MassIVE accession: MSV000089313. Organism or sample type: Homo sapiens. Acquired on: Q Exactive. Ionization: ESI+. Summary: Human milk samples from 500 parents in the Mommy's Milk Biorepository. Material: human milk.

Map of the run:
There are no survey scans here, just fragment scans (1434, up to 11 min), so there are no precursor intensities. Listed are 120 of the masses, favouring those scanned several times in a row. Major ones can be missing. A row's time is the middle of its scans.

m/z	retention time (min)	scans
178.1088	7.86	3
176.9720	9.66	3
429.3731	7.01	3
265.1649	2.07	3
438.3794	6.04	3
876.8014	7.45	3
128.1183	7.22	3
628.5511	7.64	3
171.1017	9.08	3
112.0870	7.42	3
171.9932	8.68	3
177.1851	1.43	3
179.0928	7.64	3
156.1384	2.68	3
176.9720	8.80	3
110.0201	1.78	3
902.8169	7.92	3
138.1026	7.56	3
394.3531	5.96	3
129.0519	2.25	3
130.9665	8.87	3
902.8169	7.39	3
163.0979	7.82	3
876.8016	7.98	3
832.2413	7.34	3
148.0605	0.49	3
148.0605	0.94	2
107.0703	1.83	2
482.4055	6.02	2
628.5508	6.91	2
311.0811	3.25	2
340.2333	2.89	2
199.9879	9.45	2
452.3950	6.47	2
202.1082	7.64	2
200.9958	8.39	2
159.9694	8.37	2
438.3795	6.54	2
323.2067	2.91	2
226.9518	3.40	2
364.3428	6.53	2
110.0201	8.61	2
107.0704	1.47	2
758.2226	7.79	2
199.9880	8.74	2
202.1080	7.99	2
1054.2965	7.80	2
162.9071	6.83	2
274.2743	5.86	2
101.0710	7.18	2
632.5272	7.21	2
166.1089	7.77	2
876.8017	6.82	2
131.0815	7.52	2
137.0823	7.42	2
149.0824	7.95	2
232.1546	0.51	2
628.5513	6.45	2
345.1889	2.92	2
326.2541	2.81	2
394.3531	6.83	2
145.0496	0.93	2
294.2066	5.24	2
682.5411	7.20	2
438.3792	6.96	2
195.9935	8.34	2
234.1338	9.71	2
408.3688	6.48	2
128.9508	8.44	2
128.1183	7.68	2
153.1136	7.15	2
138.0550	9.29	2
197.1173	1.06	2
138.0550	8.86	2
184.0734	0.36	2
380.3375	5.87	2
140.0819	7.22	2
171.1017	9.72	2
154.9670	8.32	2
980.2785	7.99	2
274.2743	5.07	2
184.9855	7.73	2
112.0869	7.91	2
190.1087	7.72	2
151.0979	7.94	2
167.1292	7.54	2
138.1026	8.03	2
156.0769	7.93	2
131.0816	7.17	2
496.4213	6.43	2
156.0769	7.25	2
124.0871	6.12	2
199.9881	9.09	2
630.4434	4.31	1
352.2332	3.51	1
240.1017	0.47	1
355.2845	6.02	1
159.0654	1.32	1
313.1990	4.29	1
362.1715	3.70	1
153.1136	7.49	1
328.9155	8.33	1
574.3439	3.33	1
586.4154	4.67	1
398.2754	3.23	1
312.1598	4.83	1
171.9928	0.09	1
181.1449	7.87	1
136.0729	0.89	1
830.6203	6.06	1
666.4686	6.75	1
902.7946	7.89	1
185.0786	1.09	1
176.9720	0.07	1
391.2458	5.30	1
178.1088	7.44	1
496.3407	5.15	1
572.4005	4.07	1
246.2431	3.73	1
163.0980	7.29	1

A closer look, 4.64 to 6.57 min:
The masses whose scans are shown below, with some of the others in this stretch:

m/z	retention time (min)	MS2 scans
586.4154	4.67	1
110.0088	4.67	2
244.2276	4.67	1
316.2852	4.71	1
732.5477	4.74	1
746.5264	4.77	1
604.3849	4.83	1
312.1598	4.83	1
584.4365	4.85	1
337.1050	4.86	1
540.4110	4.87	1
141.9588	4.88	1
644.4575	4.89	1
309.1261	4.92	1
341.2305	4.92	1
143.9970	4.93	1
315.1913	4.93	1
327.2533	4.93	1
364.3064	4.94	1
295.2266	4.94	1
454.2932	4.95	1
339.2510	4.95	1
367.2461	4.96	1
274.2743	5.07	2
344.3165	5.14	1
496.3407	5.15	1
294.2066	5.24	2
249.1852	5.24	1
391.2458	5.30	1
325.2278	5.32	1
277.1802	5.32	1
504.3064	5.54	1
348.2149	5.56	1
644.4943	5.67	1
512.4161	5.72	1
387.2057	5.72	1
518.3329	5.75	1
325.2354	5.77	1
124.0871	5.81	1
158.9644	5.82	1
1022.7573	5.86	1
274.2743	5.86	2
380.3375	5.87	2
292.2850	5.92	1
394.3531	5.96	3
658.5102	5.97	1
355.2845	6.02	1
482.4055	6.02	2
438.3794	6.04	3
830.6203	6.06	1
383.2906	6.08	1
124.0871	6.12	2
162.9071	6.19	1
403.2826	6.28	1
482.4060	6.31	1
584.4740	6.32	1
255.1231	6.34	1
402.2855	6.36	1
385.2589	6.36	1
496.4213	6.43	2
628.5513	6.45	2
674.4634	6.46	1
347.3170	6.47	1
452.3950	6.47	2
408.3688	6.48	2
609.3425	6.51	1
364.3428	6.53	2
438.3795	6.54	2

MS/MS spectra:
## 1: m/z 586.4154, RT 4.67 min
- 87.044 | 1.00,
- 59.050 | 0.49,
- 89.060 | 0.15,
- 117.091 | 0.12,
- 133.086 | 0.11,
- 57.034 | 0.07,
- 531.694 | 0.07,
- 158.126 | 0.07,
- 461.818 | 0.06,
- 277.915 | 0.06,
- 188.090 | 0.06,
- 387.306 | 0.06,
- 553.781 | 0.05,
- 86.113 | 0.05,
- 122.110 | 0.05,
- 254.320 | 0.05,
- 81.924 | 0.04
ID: Ion formula probably C28H60NO11+.
Assigned peaks:
  133.086 = C6H13O3+
  117.091 = C6H13O2+
  89.060 = C4H9O2+
  87.044 = C4H7O2+
  59.050 = C3H7O+
  57.034 = C3H5O+

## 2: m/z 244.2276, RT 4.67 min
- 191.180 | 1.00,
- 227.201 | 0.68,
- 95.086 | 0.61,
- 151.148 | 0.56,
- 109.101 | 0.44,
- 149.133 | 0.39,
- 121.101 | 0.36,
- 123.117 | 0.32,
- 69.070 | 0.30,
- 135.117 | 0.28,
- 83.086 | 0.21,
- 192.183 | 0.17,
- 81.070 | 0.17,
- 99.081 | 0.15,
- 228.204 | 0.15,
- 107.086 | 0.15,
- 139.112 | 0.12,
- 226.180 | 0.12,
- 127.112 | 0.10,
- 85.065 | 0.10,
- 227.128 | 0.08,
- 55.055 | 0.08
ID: Composition C14H30NO2+; not identified further.
Assigned peaks:
  227.201 = C14H27O2+
  191.180 = C14H23+
  151.148 = C11H19+
  149.133 = C11H17+
  127.112 = C8H15O+
  123.117 = C9H15+
  121.101 = C9H13+
  109.101 = C8H13+
  107.086 = C8H11+
  99.081 = C6H11O+
  95.086 = C7H11+
  85.065 = C5H9O+
  83.086 = C6H11+
  81.070 = C6H9+
  69.070 = C5H9+
  55.055 = C4H7+

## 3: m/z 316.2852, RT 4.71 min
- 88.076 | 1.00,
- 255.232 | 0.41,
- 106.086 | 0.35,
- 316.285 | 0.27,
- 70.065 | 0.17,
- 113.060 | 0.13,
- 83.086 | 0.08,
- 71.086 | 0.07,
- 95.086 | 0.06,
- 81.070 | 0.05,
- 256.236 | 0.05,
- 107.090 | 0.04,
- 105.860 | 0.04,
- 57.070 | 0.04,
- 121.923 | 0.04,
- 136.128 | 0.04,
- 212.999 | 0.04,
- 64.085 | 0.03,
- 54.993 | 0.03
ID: Likely N,N-bis(2-hydroxyethyl)tetradecanamide, CCCCCCCCCCCCCC(=O)N(CCO)CCO or a close isomer (C18H37NO3, [M+H]+). Likely class: Fatty Acyls.
Assigned peaks:
  316.285 = C18H38NO3+ precursor
  255.232 = C16H31O2+
  113.060 = C6H9O2+
  106.086 = C4H12NO2+
  95.086 = C7H11+
  88.076 = C4H10NO+
  83.086 = C6H11+
  81.070 = C6H9+
  71.086 = C5H11+
  70.065 = C4H8N+
  57.070 = C4H9+

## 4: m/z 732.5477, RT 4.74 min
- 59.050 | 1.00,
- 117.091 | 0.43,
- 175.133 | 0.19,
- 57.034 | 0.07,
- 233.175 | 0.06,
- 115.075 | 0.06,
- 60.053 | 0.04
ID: [M+NH4]+ of C36H74O13: PPG (12), CC(O)COC(C)COC(C)COC(C)COC(C)COC(C)COC(C)COC(C)COC(C)COC(C)COC(C)COC(C)CO. Likely class: Organooxygen compounds.
Chance of each structure for C36H74O13 [M+NH4]+:
  95% PPG (12), CC(O)COC(C)COC(C)COC(C)COC(C)COC(C)COC(C)COC(C)COC(C)COC(C)COC(C)COC(C)CO
  5% none of these
Assigned peaks:
  233.175 = C12H25O4+
  175.133 = C9H19O3+
  117.091 = C6H13O2+
  115.075 = C6H11O2+
  59.050 = C3H7O+
  57.034 = C3H5O+

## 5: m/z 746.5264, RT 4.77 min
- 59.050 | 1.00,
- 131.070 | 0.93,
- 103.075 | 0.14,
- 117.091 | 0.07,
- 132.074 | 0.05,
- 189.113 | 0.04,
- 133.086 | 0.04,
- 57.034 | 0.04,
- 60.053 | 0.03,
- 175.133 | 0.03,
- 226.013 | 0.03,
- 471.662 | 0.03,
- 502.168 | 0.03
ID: Likely formula C36H72O14 ([M+NH4]+, ion C36H76NO14+). Likely class: Organooxygen compounds.
Chance of each structure for C36H72O14 [M+NH4]+:
  15% CC(O)COC(C)COC(C)COC(C)COC(C)COC(C)COC(C)COC(C)COC(C)COC(C)COC(C)COCCC(=O)O
  85% none of these
Assigned peaks:
  189.113 = C9H17O4+
  133.086 = C6H13O3+
  131.070 = C6H11O3+
  117.091 = C6H13O2+
  103.075 = C5H11O2+
  59.050 = C3H7O+
  57.034 = C3H5O+

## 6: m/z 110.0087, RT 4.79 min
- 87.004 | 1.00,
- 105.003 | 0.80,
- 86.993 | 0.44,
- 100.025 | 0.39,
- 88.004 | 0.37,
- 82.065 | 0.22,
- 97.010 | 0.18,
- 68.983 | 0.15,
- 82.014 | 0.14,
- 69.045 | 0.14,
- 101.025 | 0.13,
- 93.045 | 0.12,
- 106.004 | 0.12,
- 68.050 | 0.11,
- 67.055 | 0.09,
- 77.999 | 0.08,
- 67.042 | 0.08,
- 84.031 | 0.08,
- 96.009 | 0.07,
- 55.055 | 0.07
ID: Likely magnesium adduct ion: MgC3H4NO2+.

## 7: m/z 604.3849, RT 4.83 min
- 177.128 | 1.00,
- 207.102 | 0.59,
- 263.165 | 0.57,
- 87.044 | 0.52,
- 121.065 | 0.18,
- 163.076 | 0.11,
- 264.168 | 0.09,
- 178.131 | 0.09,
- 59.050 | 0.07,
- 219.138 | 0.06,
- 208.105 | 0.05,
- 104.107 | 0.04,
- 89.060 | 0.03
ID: [M+NH4]+ of C34H50O8, probably Cc1cc(CCC(=O)OCCOCCOCCOC(=O)CCc2cc(C)c(O)c(C(C)(C)C)c2)cc(C(C)(C)C)c1O. Likely class: Benzene and substituted derivatives.
Chance of each structure for C34H50O8 [M+NH4]+:
  85% Cc1cc(CCC(=O)OCCOCCOCCOC(=O)CCc2cc(C)c(O)c(C(C)(C)C)c2)cc(C(C)(C)C)c1O
  15% none of these
Assigned peaks:
  263.165 = C16H23O3+ from *CCOC(=O)CCc1cc(C)c(O)c(C(C)(C)C)c1
  219.138 = C14H19O2+ from *C(=O)CCc1cc(C)c(O)c(C(C)(C)C)c1
  207.102 = C12H15O3+
  177.128 = C12H17O+ from *Cc1cc(C)c(O)c(C(C)(C)C)c1
  163.076 = C10H11O2+
  121.065 = C8H9O+
  87.044 = C4H7O2+
  59.050 = C3H7O+

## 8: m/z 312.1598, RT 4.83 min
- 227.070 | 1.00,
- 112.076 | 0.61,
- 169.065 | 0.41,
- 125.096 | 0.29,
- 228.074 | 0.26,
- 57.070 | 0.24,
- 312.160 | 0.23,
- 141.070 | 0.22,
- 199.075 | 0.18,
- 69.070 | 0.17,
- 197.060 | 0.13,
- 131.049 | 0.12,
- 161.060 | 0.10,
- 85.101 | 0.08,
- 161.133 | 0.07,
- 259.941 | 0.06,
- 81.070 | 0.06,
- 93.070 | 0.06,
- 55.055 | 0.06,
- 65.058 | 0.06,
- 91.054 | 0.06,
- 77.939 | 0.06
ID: [M+H]+ of C19H21NO3; best candidate, uncertain: Piperettine, O=C(C=CC=CC=Cc1ccc2c(c1)OCO2)N1CCCCC1. Likely class: Benzodioxoles.
Chance of each structure for C19H21NO3 [M+H]+:
  69% Piperettine, O=C(C=CC=CC=Cc1ccc2c(c1)OCO2)N1CCCCC1
  31% none of these
Assigned peaks:
  312.160 = C19H22NO3+ precursor
  227.070 = C14H11O3+
  199.075 = C13H11O2+
  197.060 = C13H9O2+
  169.065 = C12H9O+
  161.133 = C12H17+
  161.060 = C10H9O2+
  141.070 = C11H9+
  131.049 = C9H7O+
  125.096 = C8H13O+
  112.076 = C6H10NO+
  93.070 = C7H9+
  91.054 = C7H7+
  85.101 = C6H13+
  81.070 = C6H9+
  69.070 = C5H9+
  57.070 = C4H9+
  55.055 = C4H7+

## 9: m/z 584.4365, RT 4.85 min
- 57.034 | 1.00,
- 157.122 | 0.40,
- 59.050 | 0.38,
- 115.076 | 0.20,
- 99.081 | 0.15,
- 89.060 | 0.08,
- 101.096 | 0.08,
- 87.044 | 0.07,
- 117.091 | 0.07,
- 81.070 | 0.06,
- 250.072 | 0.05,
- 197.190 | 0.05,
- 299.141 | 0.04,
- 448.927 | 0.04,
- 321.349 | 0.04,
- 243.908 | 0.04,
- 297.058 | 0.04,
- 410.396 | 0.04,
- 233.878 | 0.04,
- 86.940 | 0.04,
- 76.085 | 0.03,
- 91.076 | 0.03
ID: Likely formula C29H58O10 ([M+NH4]+, ion C29H62NO10+). Likely class: Organooxygen compounds.
Chance of each structure for C29H58O10 [M+NH4]+:
  14% C=COC(C)COC(C)COC(C)COC(C)COC(C)COC(C)COC(C)COC(C)COC(C)CO
  3% C=COCC(C)OCC(C)OCC(C)OCC(C)OCC(C)OCC(C)OCC(C)OCC(C)OCC(C)O (in silico)
  83% none of these
Assigned peaks:
  197.190 = C13H25O+
  157.122 = C9H17O2+
  117.091 = C6H13O2+
  115.076 = C6H11O2+
  101.096 = C6H13O+
  99.081 = C6H11O+
  89.060 = C4H9O2+
  87.044 = C4H7O2+
  81.070 = C6H9+
  59.050 = C3H7O+
  57.034 = C3H5O+

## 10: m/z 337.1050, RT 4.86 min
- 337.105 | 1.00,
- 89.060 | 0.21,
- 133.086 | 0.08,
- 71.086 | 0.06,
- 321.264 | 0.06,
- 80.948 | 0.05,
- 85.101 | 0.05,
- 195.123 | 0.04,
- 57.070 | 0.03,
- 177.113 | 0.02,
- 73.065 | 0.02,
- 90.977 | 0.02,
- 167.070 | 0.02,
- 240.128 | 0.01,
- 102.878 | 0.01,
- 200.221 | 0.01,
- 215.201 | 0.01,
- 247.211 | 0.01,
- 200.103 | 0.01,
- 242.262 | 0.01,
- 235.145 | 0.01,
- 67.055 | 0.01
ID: [M+Na]+ of C18H18O5, probably Diethylene glycol dibenzoate, O=C(OCCOCCOC(=O)c1ccccc1)c1ccccc1. This ion alone may not settle the call.
Assigned peaks:
  337.105 = C18H18NaO5+ precursor
  167.070 = C9H11O3+ from *OCCOC(=O)c1ccccc1
  85.101 = C6H13+
  73.065 = C4H9O+
  71.086 = C5H11+
  67.055 = C5H7+
  57.070 = C4H9+

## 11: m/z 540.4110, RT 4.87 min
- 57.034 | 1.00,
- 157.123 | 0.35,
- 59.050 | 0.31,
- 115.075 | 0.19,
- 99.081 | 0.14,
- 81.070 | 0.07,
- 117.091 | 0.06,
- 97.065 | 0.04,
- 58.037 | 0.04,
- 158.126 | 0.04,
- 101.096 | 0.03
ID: Likely formula C27H54O9 ([M+NH4]+, ion C27H58NO9+). Likely class: Organooxygen compounds.
Chance of each structure for C27H54O9 [M+NH4]+:
  19% C=CCOCC(C)OCC(C)OCC(C)OCC(C)OCC(C)OCC(C)OCC(C)OCC(C)O (in silico)
  3% C=CCOC(C)COC(C)COC(C)COC(C)COC(C)COC(C)COC(C)COC(C)CO (in silico)
  78% none of these
Assigned peaks:
  157.123 = C9H17O2+
  117.091 = C6H13O2+
  115.075 = C6H11O2+
  99.081 = C6H11O+
  97.065 = C6H9O+
  81.070 = C6H9+
  59.050 = C3H7O+
  57.034 = C3H5O+

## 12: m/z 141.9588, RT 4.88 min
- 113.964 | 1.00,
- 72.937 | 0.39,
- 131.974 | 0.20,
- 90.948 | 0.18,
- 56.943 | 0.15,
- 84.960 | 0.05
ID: Reads as inorganic or metal-containing ion.

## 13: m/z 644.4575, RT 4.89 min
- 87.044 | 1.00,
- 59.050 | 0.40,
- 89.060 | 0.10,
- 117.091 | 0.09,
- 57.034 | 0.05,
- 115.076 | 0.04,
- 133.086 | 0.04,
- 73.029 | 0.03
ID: Likely formula C31H62O12 ([M+NH4]+, ion C31H66NO12+).
Assigned peaks:
  117.091 = C6H13O2+
  89.060 = C4H9O2+
  87.044 = C4H7O2+
  59.050 = C3H7O+
  57.034 = C3H5O+

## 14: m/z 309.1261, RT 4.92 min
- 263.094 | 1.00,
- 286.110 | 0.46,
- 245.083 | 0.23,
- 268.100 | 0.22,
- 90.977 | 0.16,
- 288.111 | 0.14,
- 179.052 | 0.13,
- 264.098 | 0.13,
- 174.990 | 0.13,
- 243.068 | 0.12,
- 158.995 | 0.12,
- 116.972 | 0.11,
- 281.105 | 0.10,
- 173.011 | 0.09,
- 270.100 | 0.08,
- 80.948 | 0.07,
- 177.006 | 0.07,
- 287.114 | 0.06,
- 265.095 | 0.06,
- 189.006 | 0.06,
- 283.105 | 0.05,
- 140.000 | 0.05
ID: Reads as metal adduct ion.

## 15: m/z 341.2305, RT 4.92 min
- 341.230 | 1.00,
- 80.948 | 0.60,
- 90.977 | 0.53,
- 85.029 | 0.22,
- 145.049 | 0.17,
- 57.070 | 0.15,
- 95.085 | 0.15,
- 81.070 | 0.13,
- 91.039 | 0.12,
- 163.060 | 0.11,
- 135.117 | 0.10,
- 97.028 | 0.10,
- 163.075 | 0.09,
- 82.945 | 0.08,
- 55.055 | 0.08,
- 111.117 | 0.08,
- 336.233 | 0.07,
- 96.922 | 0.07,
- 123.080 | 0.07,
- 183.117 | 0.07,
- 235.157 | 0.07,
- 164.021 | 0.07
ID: Small ions: 163.060 C6H11O5+, 145.049 C6H9O4+, 135.117 C10H15+, 123.080 C8H11O+, 111.117 C8H15+, 97.028 C5H5O2+, 95.085 C7H11+, 91.039 C3H7O3+, 85.029 C4H5O2+, 81.070 C6H9+, 57.070 C4H9+. Commonly read as 163.060 (hexose oxonium), though other structures fit.

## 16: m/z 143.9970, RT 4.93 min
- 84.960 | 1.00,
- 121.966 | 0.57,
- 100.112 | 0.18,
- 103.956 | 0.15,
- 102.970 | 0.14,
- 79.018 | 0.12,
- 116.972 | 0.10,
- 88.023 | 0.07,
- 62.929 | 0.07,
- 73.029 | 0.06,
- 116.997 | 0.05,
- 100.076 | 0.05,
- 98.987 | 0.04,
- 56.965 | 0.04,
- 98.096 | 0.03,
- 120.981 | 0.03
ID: Reads as inorganic or metal-containing ion.

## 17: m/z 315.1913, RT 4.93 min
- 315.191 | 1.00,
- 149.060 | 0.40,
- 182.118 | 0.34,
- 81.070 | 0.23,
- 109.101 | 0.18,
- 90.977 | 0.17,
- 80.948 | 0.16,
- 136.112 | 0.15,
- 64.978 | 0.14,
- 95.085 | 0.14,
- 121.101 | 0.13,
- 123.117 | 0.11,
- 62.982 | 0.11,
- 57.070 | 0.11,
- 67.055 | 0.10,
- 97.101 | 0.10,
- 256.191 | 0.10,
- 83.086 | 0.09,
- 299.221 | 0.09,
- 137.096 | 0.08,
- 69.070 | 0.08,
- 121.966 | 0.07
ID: Tentative formulas, best first: C15H27N2O5+ 0.17. Small ions: 137.096 C9H13O+, 136.112 C9H14N+, 123.117 C9H15+, 121.101 C9H13+, 109.101 C8H13+, 97.101 C7H13+, 95.085 C7H11+, 83.086 C6H11+, 81.070 C6H9+, 69.070 C5H9+, 67.055 C5H7+, 57.070 C4H9+.

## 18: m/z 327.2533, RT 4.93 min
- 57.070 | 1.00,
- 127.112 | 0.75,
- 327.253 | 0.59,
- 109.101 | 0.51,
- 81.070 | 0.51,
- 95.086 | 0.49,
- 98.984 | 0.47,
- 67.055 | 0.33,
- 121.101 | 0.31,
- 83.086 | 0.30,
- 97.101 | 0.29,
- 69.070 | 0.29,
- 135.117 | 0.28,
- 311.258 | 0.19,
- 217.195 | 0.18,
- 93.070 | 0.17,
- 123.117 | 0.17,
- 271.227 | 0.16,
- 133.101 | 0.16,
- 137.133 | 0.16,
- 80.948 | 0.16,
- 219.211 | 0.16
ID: A weak lead: MG 16:1;O, C19H36O5, [M+H-H2O]+.
Assigned peaks:
  327.253 = C19H35O4+ precursor
  271.227 = C16H31O3+
  219.211 = C16H27+
  217.195 = C16H25+
  137.133 = C10H17+
  135.117 = C10H15+
  133.101 = C10H13+
  127.112 = C8H15O+
  123.117 = C9H15+
  121.101 = C9H13+
  109.101 = C8H13+
  97.101 = C7H13+
  95.086 = C7H11+
  93.070 = C7H9+
  83.086 = C6H11+
  81.070 = C6H9+
  69.070 = C5H9+
  67.055 = C5H7+
  57.070 = C4H9+

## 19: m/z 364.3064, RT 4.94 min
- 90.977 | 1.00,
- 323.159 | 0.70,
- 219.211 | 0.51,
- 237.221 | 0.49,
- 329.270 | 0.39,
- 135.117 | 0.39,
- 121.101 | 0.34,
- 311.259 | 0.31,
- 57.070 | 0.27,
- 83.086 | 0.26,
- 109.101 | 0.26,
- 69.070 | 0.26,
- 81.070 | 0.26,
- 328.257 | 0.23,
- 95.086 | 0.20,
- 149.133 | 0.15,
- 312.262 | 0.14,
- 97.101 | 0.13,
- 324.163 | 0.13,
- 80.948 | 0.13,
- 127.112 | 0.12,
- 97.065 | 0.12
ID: Composition C19H42NO5+; not identified further. Likely class: Fatty Acyls.
Assigned peaks:
  329.270 = C19H37O4+
  311.259 = C19H35O3+
  237.221 = C16H29O+
  219.211 = C16H27+
  149.133 = C11H17+
  135.117 = C10H15+
  127.112 = C8H15O+
  121.101 = C9H13+
  109.101 = C8H13+
  97.101 = C7H13+
  97.065 = C6H9O+
  95.086 = C7H11+
  83.086 = C6H11+
  81.070 = C6H9+
  69.070 = C5H9+
  57.070 = C4H9+

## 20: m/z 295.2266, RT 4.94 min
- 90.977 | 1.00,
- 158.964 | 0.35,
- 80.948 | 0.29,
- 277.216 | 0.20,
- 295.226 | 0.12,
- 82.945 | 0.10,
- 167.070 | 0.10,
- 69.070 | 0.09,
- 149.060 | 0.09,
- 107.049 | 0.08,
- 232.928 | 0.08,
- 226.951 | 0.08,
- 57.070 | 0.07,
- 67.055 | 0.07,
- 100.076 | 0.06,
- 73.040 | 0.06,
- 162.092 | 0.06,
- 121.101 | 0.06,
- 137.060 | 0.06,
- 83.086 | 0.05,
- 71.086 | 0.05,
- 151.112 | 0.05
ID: Likely formula C18H30O3 ([M+H]+, ion C18H31O3+). Much of the strong signal is not assigned to this ion.

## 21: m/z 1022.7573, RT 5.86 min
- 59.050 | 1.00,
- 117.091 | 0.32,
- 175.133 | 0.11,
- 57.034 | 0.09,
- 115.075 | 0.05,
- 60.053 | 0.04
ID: [M+NH4]+ of C51H104O18; best candidate, uncertain: CC(O)COC(C)COC(C)COC(C)COC(C)COC(C)COC(C)COC(C)COC(C)COC(C)COC(C)COC(C)COC(C)COC(C)COC(C)COC(C)COC(C)CO.
Chance of each structure for C51H104O18 [M+NH4]+:
  67% CC(O)COC(C)COC(C)COC(C)COC(C)COC(C)COC(C)COC(C)COC(C)COC(C)COC(C)COC(C)COC(C)COC(C)COC(C)COC(C)COC(C)CO
  33% none of these
Assigned peaks:
  175.133 = C9H19O3+
  117.091 = C6H13O2+
  115.075 = C6H11O2+
  59.050 = C3H7O+
  57.034 = C3H5O+

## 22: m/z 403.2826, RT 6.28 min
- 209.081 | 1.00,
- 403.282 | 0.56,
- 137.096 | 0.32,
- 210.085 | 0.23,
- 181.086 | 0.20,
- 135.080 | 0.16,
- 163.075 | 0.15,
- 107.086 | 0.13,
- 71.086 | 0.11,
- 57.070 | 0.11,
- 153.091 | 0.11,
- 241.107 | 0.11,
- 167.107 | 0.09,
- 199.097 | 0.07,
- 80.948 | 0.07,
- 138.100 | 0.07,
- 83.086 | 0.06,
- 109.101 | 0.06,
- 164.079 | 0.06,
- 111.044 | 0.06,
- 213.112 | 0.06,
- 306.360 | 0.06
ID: Small ions: 167.107 C10H15O2+, 153.091 C9H13O2+, 137.096 C9H13O+, 135.080 C9H11O+, 111.044 C6H7O2+, 109.101 C8H13+, 107.086 C8H11+, 83.086 C6H11+, 71.086 C5H11+.

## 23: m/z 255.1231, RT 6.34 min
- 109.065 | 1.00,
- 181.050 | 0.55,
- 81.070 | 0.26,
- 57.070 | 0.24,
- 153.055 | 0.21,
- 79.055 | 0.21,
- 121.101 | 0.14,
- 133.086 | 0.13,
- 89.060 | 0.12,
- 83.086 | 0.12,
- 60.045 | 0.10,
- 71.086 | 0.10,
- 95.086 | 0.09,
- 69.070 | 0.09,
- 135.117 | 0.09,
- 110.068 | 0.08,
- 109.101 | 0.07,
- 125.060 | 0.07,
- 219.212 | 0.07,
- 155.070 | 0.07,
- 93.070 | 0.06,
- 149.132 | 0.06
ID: Likely formula C13H18O5 ([M+H]+, ion C13H19O5+).
Assigned peaks:
  181.050 = C9H9O4+
  155.070 = C8H11O3+
  153.055 = C8H9O3+
  149.132 = C11H17+
  135.117 = C10H15+
  133.086 = C6H13O3+
  125.060 = C7H9O2+
  121.101 = C9H13+
  109.101 = C8H13+
  109.065 = C7H9O+
  95.086 = C7H11+
  93.070 = C7H9+
  89.060 = C4H9O2+
  83.086 = C6H11+
  81.070 = C6H9+
  79.055 = C6H7+
  71.086 = C5H11+
  69.070 = C5H9+
  57.070 = C4H9+

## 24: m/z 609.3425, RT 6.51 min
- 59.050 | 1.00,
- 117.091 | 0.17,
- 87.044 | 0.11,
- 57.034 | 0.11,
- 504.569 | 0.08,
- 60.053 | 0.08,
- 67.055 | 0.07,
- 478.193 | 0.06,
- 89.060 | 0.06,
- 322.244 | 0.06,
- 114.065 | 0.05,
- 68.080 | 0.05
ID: Tentatively Cc1cc(CCC(=O)OCCOCCOCCOC(=O)CCc2cc(C)c(O)c(C(C)(C)C)c2)cc(C(C)(C)C)c1O or a related isomer (C34H50O8, [M+Na]+). This ion alone may not settle the call.
Assigned peaks:
  117.091 = C6H13O2+
  87.044 = C4H7O2+
  67.055 = C5H7+
  59.050 = C3H7O+
  57.034 = C3H5O+

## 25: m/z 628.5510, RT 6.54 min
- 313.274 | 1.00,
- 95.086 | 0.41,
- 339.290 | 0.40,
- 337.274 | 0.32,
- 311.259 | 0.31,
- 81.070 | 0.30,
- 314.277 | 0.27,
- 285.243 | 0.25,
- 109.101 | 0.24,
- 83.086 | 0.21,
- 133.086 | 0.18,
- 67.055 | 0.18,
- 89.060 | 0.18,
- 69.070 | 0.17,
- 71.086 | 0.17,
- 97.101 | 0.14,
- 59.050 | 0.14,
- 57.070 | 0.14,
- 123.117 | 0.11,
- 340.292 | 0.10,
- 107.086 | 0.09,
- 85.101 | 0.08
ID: Likely formula C37H70O6 ([M+NH4]+, ion C37H74NO6+).
Assigned peaks:
  339.290 = C21H39O3+
  337.274 = C21H37O3+
  313.274 = C19H37O3+
  311.259 = C19H35O3+
  285.243 = C17H33O3+
  123.117 = C9H15+
  109.101 = C8H13+
  107.086 = C8H11+
  97.101 = C7H13+
  95.086 = C7H11+
  85.101 = C6H13+
  83.086 = C6H11+
  81.070 = C6H9+
  71.086 = C5H11+
  69.070 = C5H9+
  67.055 = C5H7+
  59.050 = C3H7O+
  57.070 = C4H9+

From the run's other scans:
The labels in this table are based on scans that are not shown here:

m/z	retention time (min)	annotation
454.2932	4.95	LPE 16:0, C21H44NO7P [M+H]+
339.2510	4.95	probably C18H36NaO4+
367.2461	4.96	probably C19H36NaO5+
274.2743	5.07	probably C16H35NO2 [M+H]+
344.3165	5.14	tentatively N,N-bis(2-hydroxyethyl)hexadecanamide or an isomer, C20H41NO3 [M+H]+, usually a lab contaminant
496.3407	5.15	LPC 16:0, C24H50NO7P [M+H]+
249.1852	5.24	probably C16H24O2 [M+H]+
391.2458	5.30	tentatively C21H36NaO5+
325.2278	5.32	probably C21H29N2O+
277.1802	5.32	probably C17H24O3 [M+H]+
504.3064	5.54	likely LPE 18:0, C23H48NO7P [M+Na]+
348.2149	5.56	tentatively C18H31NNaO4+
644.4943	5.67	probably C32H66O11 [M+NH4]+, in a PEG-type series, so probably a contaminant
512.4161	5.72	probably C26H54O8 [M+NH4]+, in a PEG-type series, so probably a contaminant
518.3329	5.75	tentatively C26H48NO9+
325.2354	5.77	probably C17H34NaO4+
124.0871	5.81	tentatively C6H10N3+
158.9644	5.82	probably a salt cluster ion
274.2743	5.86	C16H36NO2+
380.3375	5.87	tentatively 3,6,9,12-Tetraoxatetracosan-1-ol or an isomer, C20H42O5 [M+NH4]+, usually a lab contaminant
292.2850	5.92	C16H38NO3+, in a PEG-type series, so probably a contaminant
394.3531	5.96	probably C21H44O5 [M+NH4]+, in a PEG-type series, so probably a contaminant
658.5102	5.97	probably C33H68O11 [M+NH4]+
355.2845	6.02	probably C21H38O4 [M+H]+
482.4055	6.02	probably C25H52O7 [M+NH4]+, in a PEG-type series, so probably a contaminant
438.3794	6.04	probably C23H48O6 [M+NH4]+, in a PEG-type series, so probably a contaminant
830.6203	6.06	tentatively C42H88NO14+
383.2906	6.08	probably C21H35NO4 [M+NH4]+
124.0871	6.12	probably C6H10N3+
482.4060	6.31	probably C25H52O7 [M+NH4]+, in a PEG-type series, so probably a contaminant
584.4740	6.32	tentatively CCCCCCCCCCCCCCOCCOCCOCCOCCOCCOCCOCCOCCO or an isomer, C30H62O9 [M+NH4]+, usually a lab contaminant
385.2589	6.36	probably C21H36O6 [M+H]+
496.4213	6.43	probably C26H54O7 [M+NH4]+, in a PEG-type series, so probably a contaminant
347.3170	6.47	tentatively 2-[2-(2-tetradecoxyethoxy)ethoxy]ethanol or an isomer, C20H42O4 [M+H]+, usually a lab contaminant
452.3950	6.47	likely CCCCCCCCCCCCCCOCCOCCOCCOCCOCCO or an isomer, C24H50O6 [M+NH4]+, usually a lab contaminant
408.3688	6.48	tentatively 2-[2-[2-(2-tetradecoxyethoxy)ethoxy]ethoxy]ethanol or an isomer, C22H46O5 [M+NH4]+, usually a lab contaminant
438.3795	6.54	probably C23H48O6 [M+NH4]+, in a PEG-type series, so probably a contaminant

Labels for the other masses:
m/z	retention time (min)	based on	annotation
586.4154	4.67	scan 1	tentatively C28H60NO11+
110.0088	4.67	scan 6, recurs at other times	probably a magnesium adduct ion (perhaps background, or a peak's tail)
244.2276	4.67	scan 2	C14H30NO2+
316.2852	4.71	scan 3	likely N,N-bis(2-hydroxyethyl)tetradecanamide or an isomer, C18H37NO3 [M+H]+, usually a lab contaminant
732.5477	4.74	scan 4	PPG (12), C36H74O13 [M+NH4]+, usually a lab contaminant
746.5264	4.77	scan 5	probably C36H72O14 [M+NH4]+
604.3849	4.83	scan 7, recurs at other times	likely Cc1cc(CCC(=O)OCCOCCOCCOC(=O)CCc2cc(C)c(O)c(C(C)(C)C)c2)cc(C(C)(C)C)c1O, C34H50O8 [M+NH4]+, usually a lab contaminant (perhaps background, or a peak's tail)
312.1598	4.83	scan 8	tentatively Piperettine, C19H21NO3 [M+H]+
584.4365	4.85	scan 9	probably C29H58O10 [M+NH4]+
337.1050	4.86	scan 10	likely Diethylene glycol dibenzoate, C18H18O5 [M+Na]+, usually a lab contaminant
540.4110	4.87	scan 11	probably C27H54O9 [M+NH4]+
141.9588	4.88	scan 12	probably an inorganic or metal-containing ion
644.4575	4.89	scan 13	probably C31H62O12 [M+NH4]+
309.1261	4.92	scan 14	probably a metal adduct ion
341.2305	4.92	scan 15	unknown
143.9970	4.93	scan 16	probably an inorganic or metal-containing ion
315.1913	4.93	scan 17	unknown
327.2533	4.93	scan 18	tentatively MG 16:1;O, C19H36O5 [M+H-H2O]+
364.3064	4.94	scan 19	C19H42NO5+
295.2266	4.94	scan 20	probably C18H30O3 [M+H]+ (the spectrum may be mixed)
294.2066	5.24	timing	probably [M+NH4]+ of the molecule that gives 277.1802 (C17H24O3)
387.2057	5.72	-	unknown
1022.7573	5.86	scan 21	tentatively CC(O)COC(C)COC(C)COC(C)COC(C)COC(C)COC(C)COC(C)COC(C)COC(C)COC(C)COC(C)COC(C)COC(C)COC(C)COC(C)COC(C)CO, C51H104O18 [M+NH4]+, usually a lab contaminant
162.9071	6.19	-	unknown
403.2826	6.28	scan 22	unknown
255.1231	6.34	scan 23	probably C13H18O5 [M+H]+
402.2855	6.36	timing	probably [M+NH4]+ of the molecule that gives 385.2589 (C21H36O6)
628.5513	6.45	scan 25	probably C37H70O6 [M+NH4]+
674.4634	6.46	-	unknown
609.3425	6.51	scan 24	tentatively Cc1cc(CCC(=O)OCCOCCOCCOC(=O)CCc2cc(C)c(O)c(C(C)(C)C)c2)cc(C(C)(C)C)c1O or an isomer, C34H50O8 [M+Na]+, usually a lab contaminant
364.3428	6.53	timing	probably [M+NH4]+ of the molecule that gives 347.3170 (tentatively 2-[2-(2-tetradecoxyethoxy)ethoxy]ethanol or an isomer), usually a lab contaminant

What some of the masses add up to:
- At 5.32 min, 2 masses probably come from one molecule, C17H24O3: 277.1802 [M+H]+ and 294.2066 [M+NH4]+.
- At 6.36 min, 2 masses probably come from one molecule, C21H36O6: 385.2589 [M+H]+ and 402.2855 [M+NH4]+.
- At 6.47 min, 2 masses probably come from one molecule, tentatively 2-[2-(2-tetradecoxyethoxy)ethoxy]ethanol or an isomer (C20H42O4), usually a lab contaminant: 347.3170 [M+H]+ and 364.3428 [M+NH4]+.